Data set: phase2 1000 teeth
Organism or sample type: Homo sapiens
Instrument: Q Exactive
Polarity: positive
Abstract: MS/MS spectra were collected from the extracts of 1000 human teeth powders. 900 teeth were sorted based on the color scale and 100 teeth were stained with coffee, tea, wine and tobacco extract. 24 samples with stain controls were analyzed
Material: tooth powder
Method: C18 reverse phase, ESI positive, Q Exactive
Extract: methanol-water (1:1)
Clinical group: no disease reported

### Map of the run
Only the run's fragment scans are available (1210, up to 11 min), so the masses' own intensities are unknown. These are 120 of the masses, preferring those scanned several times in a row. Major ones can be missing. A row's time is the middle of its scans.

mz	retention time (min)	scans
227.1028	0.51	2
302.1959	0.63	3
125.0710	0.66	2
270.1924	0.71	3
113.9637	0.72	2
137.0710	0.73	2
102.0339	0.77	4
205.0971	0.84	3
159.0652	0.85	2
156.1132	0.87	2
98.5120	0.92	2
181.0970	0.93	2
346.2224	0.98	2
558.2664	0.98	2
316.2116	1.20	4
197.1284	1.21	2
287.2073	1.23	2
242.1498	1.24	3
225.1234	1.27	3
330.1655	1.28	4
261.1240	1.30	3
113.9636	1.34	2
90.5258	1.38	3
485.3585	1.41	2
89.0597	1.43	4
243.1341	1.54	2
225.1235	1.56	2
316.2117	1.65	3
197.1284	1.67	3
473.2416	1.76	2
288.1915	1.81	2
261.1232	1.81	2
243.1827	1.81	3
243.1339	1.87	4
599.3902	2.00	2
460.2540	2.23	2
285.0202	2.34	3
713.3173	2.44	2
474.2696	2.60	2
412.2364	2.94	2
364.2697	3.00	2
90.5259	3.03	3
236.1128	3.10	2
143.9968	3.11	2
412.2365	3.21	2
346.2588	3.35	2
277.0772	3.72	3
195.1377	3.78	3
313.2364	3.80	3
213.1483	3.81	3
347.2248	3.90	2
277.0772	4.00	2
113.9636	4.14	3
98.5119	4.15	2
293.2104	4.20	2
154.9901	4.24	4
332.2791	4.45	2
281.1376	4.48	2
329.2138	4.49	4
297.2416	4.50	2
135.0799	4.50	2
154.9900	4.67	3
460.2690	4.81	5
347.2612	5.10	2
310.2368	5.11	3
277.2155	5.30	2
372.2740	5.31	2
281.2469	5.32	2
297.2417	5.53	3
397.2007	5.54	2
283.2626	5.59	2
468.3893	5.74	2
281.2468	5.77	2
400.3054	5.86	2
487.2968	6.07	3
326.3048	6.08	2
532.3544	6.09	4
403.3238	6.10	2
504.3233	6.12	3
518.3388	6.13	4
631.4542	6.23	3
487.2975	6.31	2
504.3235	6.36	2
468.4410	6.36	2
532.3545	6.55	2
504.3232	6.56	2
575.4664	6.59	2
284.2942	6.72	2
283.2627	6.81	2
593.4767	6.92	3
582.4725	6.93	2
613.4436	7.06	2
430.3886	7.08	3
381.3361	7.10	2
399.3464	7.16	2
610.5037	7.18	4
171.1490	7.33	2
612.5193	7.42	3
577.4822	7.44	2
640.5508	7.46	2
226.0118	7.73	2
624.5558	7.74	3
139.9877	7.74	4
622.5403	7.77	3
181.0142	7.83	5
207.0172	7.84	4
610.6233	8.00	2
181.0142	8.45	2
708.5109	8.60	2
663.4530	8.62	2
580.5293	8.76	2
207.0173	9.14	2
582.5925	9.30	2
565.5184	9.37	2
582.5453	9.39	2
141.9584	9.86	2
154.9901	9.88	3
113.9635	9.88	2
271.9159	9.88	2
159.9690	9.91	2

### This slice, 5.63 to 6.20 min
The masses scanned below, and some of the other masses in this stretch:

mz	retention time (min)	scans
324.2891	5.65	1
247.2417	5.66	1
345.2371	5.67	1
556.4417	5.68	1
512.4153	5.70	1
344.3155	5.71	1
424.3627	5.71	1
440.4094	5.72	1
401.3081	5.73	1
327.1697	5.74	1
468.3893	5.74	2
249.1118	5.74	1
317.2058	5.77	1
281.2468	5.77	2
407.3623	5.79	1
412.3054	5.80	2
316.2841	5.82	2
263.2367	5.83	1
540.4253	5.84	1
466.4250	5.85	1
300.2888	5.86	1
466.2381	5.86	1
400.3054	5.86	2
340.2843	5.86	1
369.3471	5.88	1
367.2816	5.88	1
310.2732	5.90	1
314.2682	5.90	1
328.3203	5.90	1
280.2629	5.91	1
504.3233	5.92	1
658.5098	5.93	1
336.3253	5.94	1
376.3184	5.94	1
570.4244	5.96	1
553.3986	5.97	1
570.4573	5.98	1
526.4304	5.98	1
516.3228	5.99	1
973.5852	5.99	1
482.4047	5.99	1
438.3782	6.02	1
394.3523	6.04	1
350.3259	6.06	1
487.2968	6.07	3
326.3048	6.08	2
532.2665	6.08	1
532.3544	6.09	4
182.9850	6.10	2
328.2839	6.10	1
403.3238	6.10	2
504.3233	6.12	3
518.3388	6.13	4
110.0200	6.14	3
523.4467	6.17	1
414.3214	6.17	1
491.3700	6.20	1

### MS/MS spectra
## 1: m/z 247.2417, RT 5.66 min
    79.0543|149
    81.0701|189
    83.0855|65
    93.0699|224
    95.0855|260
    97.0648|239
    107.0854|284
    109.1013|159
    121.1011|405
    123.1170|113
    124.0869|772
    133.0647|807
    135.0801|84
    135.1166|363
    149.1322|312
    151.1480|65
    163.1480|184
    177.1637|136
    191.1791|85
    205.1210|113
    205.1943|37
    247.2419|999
Composition C18H31+; not identified further. (p = 1.00).
Structure candidates, most likely first: octadeca-7,9,12-trien-6-ol, CCCCCC=CCC=CC=CC(O)CCCCC as [M+H-H2O]+ 0.16; octadeca-9,12,15-trien-8-ol, CCC=CCC=CCC=CC(O)CCCCCCC as [M+H-H2O]+ 0.08; octadeca-3,6,9,12-tetraene, CCC=CCC=CCC=CCC=CCCCCC as [M+H]+ 0.06; other 0.70
Assigned peaks: m/z 247.2419 C18H31+ (precursor); m/z 205.1943 C15H25+ (loss of C3H6); m/z 191.1791 C14H23+ (loss of C4H8); m/z 177.1637 C13H21+ (loss of C5H10); m/z 163.1480 C12H19+ (loss of C6H12); m/z 151.1480 C11H19+ (loss of C7H12); m/z 149.1322 C11H17+ (loss of C7H14); m/z 135.1166 C10H15+ (loss of C8H16); m/z 123.1170 C9H15+ (loss of C9H16); m/z 121.1011 C9H13+ (loss of C9H18); m/z 109.1013 C8H13+ (loss of C10H18); m/z 107.0854 C8H11+ (loss of C10H20); m/z 95.0855 C7H11+ (loss of C11H20); m/z 93.0699 C7H9+ (loss of C11H22); m/z 83.0855 C6H11+ (loss of C12H20); m/z 81.0701 C6H9+ (loss of C12H22); m/z 79.0543 C6H7+ (loss of C12H24)

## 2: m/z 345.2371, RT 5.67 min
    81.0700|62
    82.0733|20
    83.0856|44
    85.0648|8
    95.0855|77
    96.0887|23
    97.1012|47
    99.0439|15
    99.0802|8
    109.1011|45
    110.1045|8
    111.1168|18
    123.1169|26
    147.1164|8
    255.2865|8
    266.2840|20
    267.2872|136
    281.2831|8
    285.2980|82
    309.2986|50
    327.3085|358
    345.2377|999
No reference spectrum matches. Formula: undetermined. Low-mass fragments fit 123.1169 C9H15+, 111.1168 C8H15+, 109.1011 C8H13+, 97.1012 C7H13+, 95.0855 C7H11+, 83.0856 C6H11+, 81.0700 C6H9+.

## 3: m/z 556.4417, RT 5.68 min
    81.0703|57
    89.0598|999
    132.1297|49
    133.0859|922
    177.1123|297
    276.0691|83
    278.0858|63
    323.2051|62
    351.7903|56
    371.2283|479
Likely Octaethylene glycol monododecyl ether, CCCCCCCCCCCCOCCOCCOCCOCCOCCOCCOCCOCCO or a close isomer (C28H58O9, [M+NH4]+). (p = 0.75). Class: Organooxygen compounds.
Assigned peaks: m/z 371.2283 C16H35O9+ (loss of C12H27N); m/z 177.1123 C8H17O4+; m/z 133.0859 C6H13O3+; m/z 89.0598 C4H9O2+; m/z 81.0703 C6H9+

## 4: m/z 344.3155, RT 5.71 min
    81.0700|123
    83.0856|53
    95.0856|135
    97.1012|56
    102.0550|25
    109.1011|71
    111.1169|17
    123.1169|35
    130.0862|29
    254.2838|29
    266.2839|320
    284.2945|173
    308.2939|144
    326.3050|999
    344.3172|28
Probably Cer 20:0;O2, C20H41NO3, as [M+H]+. (p = 0.88).
Assigned peaks: m/z 344.3172 C20H42NO3+ (precursor); m/z 326.3050 C20H40NO2+ (loss of H2O); m/z 308.2939 C20H38NO+ (loss of 2 H2O); m/z 284.2945 C18H38NO+ (loss of C2H4O2); m/z 266.2839 C18H36N+ (loss of C2H6O3); m/z 109.1011 C8H13+; m/z 97.1012 C7H13+; m/z 95.0856 C7H11+; m/z 83.0856 C6H11+; m/z 81.0700 C6H9+

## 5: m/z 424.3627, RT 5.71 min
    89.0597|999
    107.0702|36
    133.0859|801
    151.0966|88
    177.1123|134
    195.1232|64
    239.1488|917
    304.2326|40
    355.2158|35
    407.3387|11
Likely Laureth-5, CCCCCCCCCCCCOCCOCCOCCOCCOCCO or a close isomer (C22H46O6, [M+NH4]+). (p = 0.78). Class: Organooxygen compounds.
Structure candidates for C22H46O6 [M+NH4]+, most likely first: Laureth-5, CCCCCCCCCCCCOCCOCCOCCOCCOCCO 0.49; CCCCCCCCCCC(C)OCCOCCOCCOCCOCCO 0.17; CCCCCCCCCC(CC)OCCOCCOCCOCCOCCO 0.09; CCCCCCCC(CCCC)OCCOCCOCCOCCOCCO 0.04; other 0.21
Assigned peaks: m/z 239.1488 C10H23O6+ (loss of C12H27N); m/z 195.1232 C8H19O5+; m/z 151.0966 C6H15O4+

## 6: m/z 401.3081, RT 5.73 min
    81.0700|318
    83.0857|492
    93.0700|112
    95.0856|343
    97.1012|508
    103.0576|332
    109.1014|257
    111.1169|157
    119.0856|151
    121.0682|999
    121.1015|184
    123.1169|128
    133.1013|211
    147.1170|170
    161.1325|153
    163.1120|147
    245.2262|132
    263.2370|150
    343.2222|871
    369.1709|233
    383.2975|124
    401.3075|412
Ion formula probably C22H42NO5+. The selected precursor is its M+1 isotope peak. (p = 0.61)

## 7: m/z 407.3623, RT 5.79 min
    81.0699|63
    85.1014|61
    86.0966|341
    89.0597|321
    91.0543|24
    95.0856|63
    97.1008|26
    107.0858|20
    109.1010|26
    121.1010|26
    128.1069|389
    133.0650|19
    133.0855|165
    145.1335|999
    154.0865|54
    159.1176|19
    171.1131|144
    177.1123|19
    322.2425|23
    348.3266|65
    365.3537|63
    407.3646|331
C25H47N2O2+; most likely C25H46N2O2 as [M+H]+. No structure assigned. (p = 0.90). Class: Carboximidic acids and derivatives.
Assigned peaks: m/z 407.3646 C25H47N2O2+ (precursor); m/z 365.3537 C23H45N2O+ (loss of C2H2O); m/z 348.3266 C23H42NO+ (loss of C2H5NO); m/z 171.1131 C8H15N2O2+; m/z 154.0865 C8H12NO2+; m/z 145.1335 C7H17N2O+; m/z 128.1069 C7H14NO+; m/z 95.0856 C7H11+; m/z 86.0966 C5H12N+; m/z 85.1014 C6H13+; m/z 81.0699 C6H9+

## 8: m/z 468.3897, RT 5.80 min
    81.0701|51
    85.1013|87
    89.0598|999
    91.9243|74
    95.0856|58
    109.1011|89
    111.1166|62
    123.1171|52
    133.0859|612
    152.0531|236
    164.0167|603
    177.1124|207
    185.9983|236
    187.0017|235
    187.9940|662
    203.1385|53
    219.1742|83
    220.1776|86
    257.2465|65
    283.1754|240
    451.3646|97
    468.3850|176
C24H54NO7+; most likely C24H50O7 as [M+NH4]+. No structure assigned. (p = 0.77).
Structure candidates for C24H50O7 [M+NH4]+, most likely first: Hexaethylene glycol monododecyl ether, CCCCCCCCCCCCOCCOCCOCCOCCOCCOCCO 0.55; other 0.45
Assigned peaks: m/z 468.3850 C24H54NO7+ (precursor); m/z 451.3646 C24H51O7+ (loss of NH3); m/z 283.1754 C12H27O7+ (loss of C12H27N); m/z 257.2465 C16H33O2+; m/z 219.1742 C15H23O+; m/z 123.1171 C9H15+; m/z 111.1166 C8H15+; m/z 109.1011 C8H13+; m/z 95.0856 C7H11+; m/z 85.1013 C6H13+; m/z 81.0701 C6H9+

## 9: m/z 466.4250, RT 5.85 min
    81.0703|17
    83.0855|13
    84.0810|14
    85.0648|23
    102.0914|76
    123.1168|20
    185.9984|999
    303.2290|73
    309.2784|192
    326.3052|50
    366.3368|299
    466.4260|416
Composition C29H56NO3+; not identified further. A better scan would help confirm this. Much of the strong signal is not assigned to this ion.

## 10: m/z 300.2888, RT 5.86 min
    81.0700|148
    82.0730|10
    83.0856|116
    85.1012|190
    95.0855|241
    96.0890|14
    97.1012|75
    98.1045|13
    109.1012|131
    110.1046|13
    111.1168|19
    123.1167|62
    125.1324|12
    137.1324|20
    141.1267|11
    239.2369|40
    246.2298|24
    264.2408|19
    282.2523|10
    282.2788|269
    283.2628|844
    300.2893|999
Likely Palmitoylethanolamide, CCCCCCCCCCCCCCCC(=O)NCCO or a close isomer (C18H37NO2, [M+H]+). (p = 0.76). Class: Organonitrogen compounds.
Assigned peaks: m/z 300.2893 C18H38NO2+ (precursor); m/z 283.2628 C18H35O2+ (loss of NH3); m/z 282.2788 C18H36NO+ (loss of H2O); m/z 239.2369 C16H31O+ (loss of C2H7NO); m/z 123.1167 C9H15+; m/z 109.1012 C8H13+; m/z 97.1012 C7H13+; m/z 95.0855 C7H11+; m/z 85.1012 C6H13+; m/z 83.0856 C6H11+; m/z 81.0700 C6H9+

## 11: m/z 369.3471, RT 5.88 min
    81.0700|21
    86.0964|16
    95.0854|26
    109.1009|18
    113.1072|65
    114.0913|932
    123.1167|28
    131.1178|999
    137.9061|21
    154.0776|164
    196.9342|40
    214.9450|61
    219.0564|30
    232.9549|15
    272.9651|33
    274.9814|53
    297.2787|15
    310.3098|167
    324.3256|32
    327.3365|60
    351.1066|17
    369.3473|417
Tentatively CCCCCCCCCCCCCCCC(=O)NCCCCNC(C)=O or a related isomer (C22H44N2O2, [M+H]+). The candidate was generated in silico. (p = 0.77). Class: Carboximidic acids and derivatives.
Assigned peaks: m/z 369.3473 C22H45N2O2+ (precursor); m/z 327.3365 C20H43N2O+ (loss of C2H2O); m/z 310.3098 C20H40NO+ (loss of C2H5NO); m/z 131.1178 C6H15N2O+; m/z 114.0913 C6H12NO+; m/z 113.1072 C6H13N2+

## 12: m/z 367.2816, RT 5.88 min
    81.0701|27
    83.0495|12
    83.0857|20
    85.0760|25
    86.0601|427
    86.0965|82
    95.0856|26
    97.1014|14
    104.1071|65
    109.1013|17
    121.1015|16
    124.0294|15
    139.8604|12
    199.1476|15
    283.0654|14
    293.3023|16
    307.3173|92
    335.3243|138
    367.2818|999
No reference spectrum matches. Formula: undetermined. Low-mass fragments fit 104.1071 C5H14NO+, 95.0856 C7H11+, 86.0965 C5H12N+, 86.0601 C4H8NO+, 85.0760 C4H9N2+, 81.0701 C6H9+.

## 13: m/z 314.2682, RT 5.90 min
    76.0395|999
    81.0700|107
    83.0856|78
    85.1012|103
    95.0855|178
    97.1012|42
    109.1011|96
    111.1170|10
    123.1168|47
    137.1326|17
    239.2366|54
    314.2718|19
[M+H]+ of N-palmitoylglycine (C18H35NO3); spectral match. C(CCCCCCCCC)CCCCCC(=O)NCC(=O)O Chain, branch and double-bond positions are not determined. Belongs to Carboxylic acids and derivatives.
Assigned peaks: m/z 314.2718 C18H36NO3+ (precursor); m/z 239.2366 C16H31O+ (loss of C2H5NO2); m/z 137.1326 C10H17+ (loss of C8H19NO3); m/z 123.1168 C9H15+ (loss of C9H21NO3); m/z 111.1170 C8H15+; m/z 109.1011 C8H13+; m/z 97.1012 C7H13+; m/z 95.0855 C7H11+; m/z 85.1012 C6H13+; m/z 83.0856 C6H11+; m/z 81.0700 C6H9+; m/z 76.0395 C2H6NO2+

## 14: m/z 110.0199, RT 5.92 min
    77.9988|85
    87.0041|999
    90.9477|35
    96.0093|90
Reads as inorganic or metal-containing ion. (p = 0.92)

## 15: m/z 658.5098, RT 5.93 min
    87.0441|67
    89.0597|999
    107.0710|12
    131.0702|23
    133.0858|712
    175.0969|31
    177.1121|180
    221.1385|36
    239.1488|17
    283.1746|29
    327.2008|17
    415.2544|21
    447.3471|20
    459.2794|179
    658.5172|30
C33H72NO11+; most likely C33H68O11 as [M+NH4]+. No structure assigned. (p = 0.78). Class: Organooxygen compounds.
Structure candidates for C33H68O11 [M+NH4]+, most likely first: C13-Alcohol-10-ethoxylate, CCCCCCCCCCCCCOCCOCCOCCOCCOCCOCCOCCOCCOCCOCCO 0.23; CCCCCCCCCCCC(C)OCCOCCOCCOCCOCCOCCOCCOCCOCCOCCO 0.20; CC(C)CCCCCCCCCCOCCOCCOCCOCCOCCOCCOCCOCCOCCOCCO 0.05; other 0.52
Assigned peaks: m/z 658.5172 C33H72NO11+ (precursor); m/z 459.2794 C20H43O11+ (loss of C13H29N); m/z 177.1121 C8H17O4+; m/z 133.0858 C6H13O3+; m/z 89.0597 C4H9O2+; m/z 87.0441 C4H7O2+

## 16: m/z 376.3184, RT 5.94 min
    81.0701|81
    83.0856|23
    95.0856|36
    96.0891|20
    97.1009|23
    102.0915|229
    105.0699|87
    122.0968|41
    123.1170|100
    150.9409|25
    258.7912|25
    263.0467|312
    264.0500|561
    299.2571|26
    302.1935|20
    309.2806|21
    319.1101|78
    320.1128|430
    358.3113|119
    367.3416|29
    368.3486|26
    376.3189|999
Ion formula probably C24H42NO2+.

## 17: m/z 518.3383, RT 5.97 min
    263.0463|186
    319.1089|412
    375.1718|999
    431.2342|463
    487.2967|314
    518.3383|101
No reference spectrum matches. Formula candidates: C30H49NO4P+ 0.32. Losses from the precursor: CH5N to 487.2967.

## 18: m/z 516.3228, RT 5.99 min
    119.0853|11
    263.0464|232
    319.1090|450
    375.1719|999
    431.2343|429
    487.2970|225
Ion formula probably C32H42N3O3+. A better scan would help confirm this. (p = 0.74).
Assigned peaks: m/z 487.2970 C31H39N2O3+ (loss of CH3N); m/z 431.2343 C27H31N2O3+ (loss of C5H11N); m/z 375.1719 C23H23N2O3+ (loss of C9H19N); m/z 319.1090 C19H15N2O3+ (loss of C13H27N)

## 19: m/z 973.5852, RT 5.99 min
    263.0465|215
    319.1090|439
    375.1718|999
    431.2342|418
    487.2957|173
Ion formula probably C58H87O8P2+. (p = 0.83).
Assigned peaks: m/z 375.1718 C21H28O4P+; m/z 319.1090 C17H20O4P+; m/z 263.0465 C13H12O4P+

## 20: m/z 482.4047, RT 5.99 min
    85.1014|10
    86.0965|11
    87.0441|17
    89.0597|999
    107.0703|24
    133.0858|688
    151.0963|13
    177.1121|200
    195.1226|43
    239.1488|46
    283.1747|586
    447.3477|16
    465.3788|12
C25H56NO7+; most likely C25H52O7 as [M+NH4]+. No structure assigned. (p = 0.89). Class: Organooxygen compounds.
Structure candidates for C25H52O7 [M+NH4]+, most likely first: CCCCCCCCCCCCCOCCOCCOCCOCCOCCOCCO 0.27; CCCCCCCCCCCC(C)OCCOCCOCCOCCOCCOCCO (in silico) 0.08; other 0.65
Assigned peaks: m/z 283.1747 C12H27O7+ (loss of C13H29N); m/z 239.1488 C10H23O6+; m/z 195.1226 C8H19O5+

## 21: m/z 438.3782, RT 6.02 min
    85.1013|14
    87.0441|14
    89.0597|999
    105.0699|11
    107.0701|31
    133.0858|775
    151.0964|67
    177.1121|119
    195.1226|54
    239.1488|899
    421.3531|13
C23H52NO6+; most likely C23H48O6 as [M+NH4]+. No structure assigned. (p = 0.89). Class: Organooxygen compounds.
Structure candidates for C23H48O6 [M+NH4]+, most likely first: 2-[2-[2-[2-(2-tridecoxyethoxy)ethoxy]ethoxy]ethoxy]ethanol, CCCCCCCCCCCCCOCCOCCOCCOCCOCCO 0.20; CCCCCCCCCCCC(C)OCCOCCOCCOCCOCCO (in silico) 0.11; other 0.69
Assigned peaks: m/z 239.1488 C10H23O6+ (loss of C13H29N); m/z 195.1226 C8H19O5+; m/z 151.0964 C6H15O4+

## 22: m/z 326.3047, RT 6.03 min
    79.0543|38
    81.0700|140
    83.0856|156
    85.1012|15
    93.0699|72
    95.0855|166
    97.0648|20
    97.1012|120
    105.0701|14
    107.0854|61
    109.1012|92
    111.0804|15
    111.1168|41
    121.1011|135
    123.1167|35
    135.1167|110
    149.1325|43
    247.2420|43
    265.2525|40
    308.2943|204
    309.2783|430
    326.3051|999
A weak lead: NAE 18:1, C20H39NO2, [M+H]+. (p = 0.53).
Assigned peaks: m/z 326.3051 C20H40NO2+ (precursor); m/z 309.2783 C20H37O2+ (loss of NH3); m/z 308.2943 C20H38NO+ (loss of H2O); m/z 265.2525 C18H33O+ (loss of C2H7NO); m/z 247.2420 C18H31+; m/z 149.1325 C11H17+; m/z 135.1167 C10H15+; m/z 123.1167 C9H15+; m/z 121.1011 C9H13+; m/z 111.1168 C8H15+; m/z 109.1012 C8H13+; m/z 107.0854 C8H11+; m/z 97.1012 C7H13+; m/z 97.0648 C6H9O+; m/z 95.0855 C7H11+; m/z 93.0699 C7H9+; m/z 83.0856 C6H11+; m/z 81.0700 C6H9+; m/z 79.0543 C6H7+

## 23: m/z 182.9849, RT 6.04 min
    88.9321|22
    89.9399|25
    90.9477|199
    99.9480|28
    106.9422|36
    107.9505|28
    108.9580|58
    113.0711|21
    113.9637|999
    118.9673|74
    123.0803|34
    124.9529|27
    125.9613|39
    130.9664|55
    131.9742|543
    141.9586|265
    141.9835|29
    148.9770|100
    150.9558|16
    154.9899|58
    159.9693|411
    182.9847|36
Likely iron adduct ion: FeC5H7N2O2+. (p = 0.91)

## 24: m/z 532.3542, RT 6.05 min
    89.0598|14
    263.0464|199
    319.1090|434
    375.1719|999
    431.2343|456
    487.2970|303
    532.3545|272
Ion formula probably C24H54NO9S+. A better scan would help confirm this.

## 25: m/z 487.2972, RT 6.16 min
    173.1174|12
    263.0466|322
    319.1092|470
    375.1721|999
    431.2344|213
Tentatively CC(C)(C)c1cc2c(c(C(C)(C)C)c1)OP(=O)(O)Oc1c(cc(C(C)(C)C)cc1C(C)(C)C)C2 (C29H43O4P, [M+H]+). (p = 0.54). Class: Organic phosphoric acids and derivatives.
Structure candidates for C29H43O4P [M+H]+, most likely first: CC(C)(C)c1cc2c(c(C(C)(C)C)c1)OP(=O)(O)Oc1c(cc(C(C)(C)C)cc1C(C)(C)C)C2 0.54; CC(C)(C)c1ccc2c(C(C)(C)C)c1Cc1c(C(C)(C)C)ccc(c1C(C)(C)C)OP(=O)(O)O2 0.04; COP1(=O)Oc2c(cc(C(C)(C)C)cc2C(C)(C)C)-c2cc(C(C)(C)C)cc(C(C)(C)C)c2O1 0.04; CC(C)(C)c1cc2c(c(C(C)(C)C)c1)Cc1c(cc(C(C)(C)C)cc1C(C)(C)C)OP(=O)(O)O2 0.04; other 0.34
Assigned peaks: m/z 431.2344 C25H36O4P+ (loss of C4H8); m/z 375.1721 C21H28O4P+ (loss of C8H16); m/z 319.1092 C17H20O4P+ (loss of C12H24); m/z 263.0466 C13H12O4P+

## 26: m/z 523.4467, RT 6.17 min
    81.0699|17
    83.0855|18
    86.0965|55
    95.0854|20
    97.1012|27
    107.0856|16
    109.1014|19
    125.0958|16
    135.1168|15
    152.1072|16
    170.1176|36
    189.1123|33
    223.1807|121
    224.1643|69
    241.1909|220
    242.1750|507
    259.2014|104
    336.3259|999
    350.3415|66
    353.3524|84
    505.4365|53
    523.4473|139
Ion formula probably C31H59N2O4+. (p = 0.75).
Assigned peaks: m/z 523.4473 C31H59N2O4+ (precursor); m/z 505.4365 C31H57N2O3+ (loss of H2O); m/z 353.3524 C22H45N2O+ (loss of C9H14O3); m/z 350.3415 C23H44NO+ (loss of C8H15NO3); m/z 336.3259 C22H42NO+ (loss of C9H17NO3); m/z 259.2014 C13H27N2O3+; m/z 242.1750 C13H24NO3+; m/z 241.1909 C13H25N2O2+; m/z 224.1643 C13H22NO2+; m/z 223.1807 C13H23N2O+; m/z 86.0965 C5H12N+

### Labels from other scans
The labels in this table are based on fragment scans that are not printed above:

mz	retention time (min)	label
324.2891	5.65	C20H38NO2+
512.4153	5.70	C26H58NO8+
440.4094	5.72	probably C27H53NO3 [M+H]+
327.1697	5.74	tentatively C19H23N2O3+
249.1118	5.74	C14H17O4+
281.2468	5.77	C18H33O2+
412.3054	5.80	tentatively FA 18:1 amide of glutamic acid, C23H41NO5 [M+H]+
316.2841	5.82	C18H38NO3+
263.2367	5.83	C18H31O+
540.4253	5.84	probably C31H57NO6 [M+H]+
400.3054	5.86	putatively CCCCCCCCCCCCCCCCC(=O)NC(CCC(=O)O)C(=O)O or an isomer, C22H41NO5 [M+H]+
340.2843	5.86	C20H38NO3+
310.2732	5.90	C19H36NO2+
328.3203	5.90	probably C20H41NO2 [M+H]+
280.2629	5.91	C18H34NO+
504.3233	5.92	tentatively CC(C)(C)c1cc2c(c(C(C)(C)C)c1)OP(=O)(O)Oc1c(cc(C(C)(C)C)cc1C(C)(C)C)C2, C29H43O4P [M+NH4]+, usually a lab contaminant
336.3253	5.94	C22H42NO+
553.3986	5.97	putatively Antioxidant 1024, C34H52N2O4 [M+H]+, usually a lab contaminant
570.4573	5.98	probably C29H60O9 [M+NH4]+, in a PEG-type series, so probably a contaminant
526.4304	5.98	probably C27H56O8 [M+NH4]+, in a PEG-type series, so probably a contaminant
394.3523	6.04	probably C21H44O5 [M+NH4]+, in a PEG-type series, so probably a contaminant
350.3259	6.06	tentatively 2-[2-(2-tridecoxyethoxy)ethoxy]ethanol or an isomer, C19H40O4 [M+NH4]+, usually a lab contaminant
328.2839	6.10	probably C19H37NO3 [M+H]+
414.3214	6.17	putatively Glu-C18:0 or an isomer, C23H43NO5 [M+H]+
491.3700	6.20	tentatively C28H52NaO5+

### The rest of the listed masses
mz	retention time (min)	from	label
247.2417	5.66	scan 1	C18H31+
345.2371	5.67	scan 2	unknown
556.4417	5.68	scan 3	likely Octaethylene glycol monododecyl ether or an isomer, C28H58O9 [M+NH4]+, usually a lab contaminant
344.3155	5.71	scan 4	likely Cer 20:0;O2, C20H41NO3 [M+H]+
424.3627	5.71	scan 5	likely Laureth-5 or an isomer, C22H46O6 [M+NH4]+, usually a lab contaminant
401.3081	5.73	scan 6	perhaps an isotope peak of C22H42NO5+
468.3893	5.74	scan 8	probably C24H50O7 [M+NH4]+
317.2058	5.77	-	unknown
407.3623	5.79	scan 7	probably C25H46N2O2 [M+H]+
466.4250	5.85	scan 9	probably C29H56NO3+ (the spectrum may be mixed)
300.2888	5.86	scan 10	likely Palmitoylethanolamide or an isomer, C18H37NO2 [M+H]+
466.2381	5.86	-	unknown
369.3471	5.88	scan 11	tentatively CCCCCCCCCCCCCCCC(=O)NCCCCNC(C)=O or an isomer, C22H44N2O2 [M+H]+
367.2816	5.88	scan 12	unknown
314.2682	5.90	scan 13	putatively N-palmitoylglycine or an isomer, C18H35NO3 [M+H]+
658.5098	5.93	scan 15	probably C33H68O11 [M+NH4]+
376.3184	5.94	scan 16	tentatively C24H42NO2+
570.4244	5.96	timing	probably [M+NH4]+ of the molecule that gives 553.3986 (putatively Antioxidant 1024), usually a lab contaminant
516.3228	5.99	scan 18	tentatively C32H42N3O3+
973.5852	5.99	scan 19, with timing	probably [2M+H]+ of the molecule that gives 487.2968 (C29H43O4P), usually a lab contaminant
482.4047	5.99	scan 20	probably C25H52O7 [M+NH4]+, in a PEG-type series, so probably a contaminant
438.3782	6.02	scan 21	probably C23H48O6 [M+NH4]+, in a PEG-type series, so probably a contaminant
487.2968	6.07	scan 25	tentatively CC(C)(C)c1cc2c(c(C(C)(C)C)c1)OP(=O)(O)Oc1c(cc(C(C)(C)C)cc1C(C)(C)C)C2, C29H43O4P [M+H]+, usually a lab contaminant
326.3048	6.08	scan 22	tentatively NAE 18:1, C20H39NO2 [M+H]+
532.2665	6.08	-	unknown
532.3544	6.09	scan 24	tentatively C24H54NO9S+
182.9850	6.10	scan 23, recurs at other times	probably an iron adduct ion (perhaps background, or a peak's tail)
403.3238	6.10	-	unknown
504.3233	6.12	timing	probably [M+NH4]+ of the molecule that gives 487.2968 (C29H43O4P), usually a lab contaminant
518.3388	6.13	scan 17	unknown
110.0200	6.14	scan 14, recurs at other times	probably an inorganic or metal-containing ion (perhaps background, or a peak's tail)
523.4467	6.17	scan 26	tentatively C31H59N2O4+

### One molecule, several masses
- At 5.97 min, 2 masses probably come from one molecule, putatively Antioxidant 1024 (C34H52N2O4), usually a lab contaminant: 553.3986 [M+H]+ and 570.4244 [M+NH4]+.
- At 6.07 min, 3 masses probably come from one molecule, tentatively CC(C)(C)c1cc2c(c(C(C)(C)C)c1)OP(=O)(O)Oc1c(cc(C(C)(C)C)cc1C(C)(C)C)C2 (C29H43O4P), usually a lab contaminant: 487.2968 [M+H]+, 504.3233 [M+NH4]+ and 973.5852 [2M+H]+.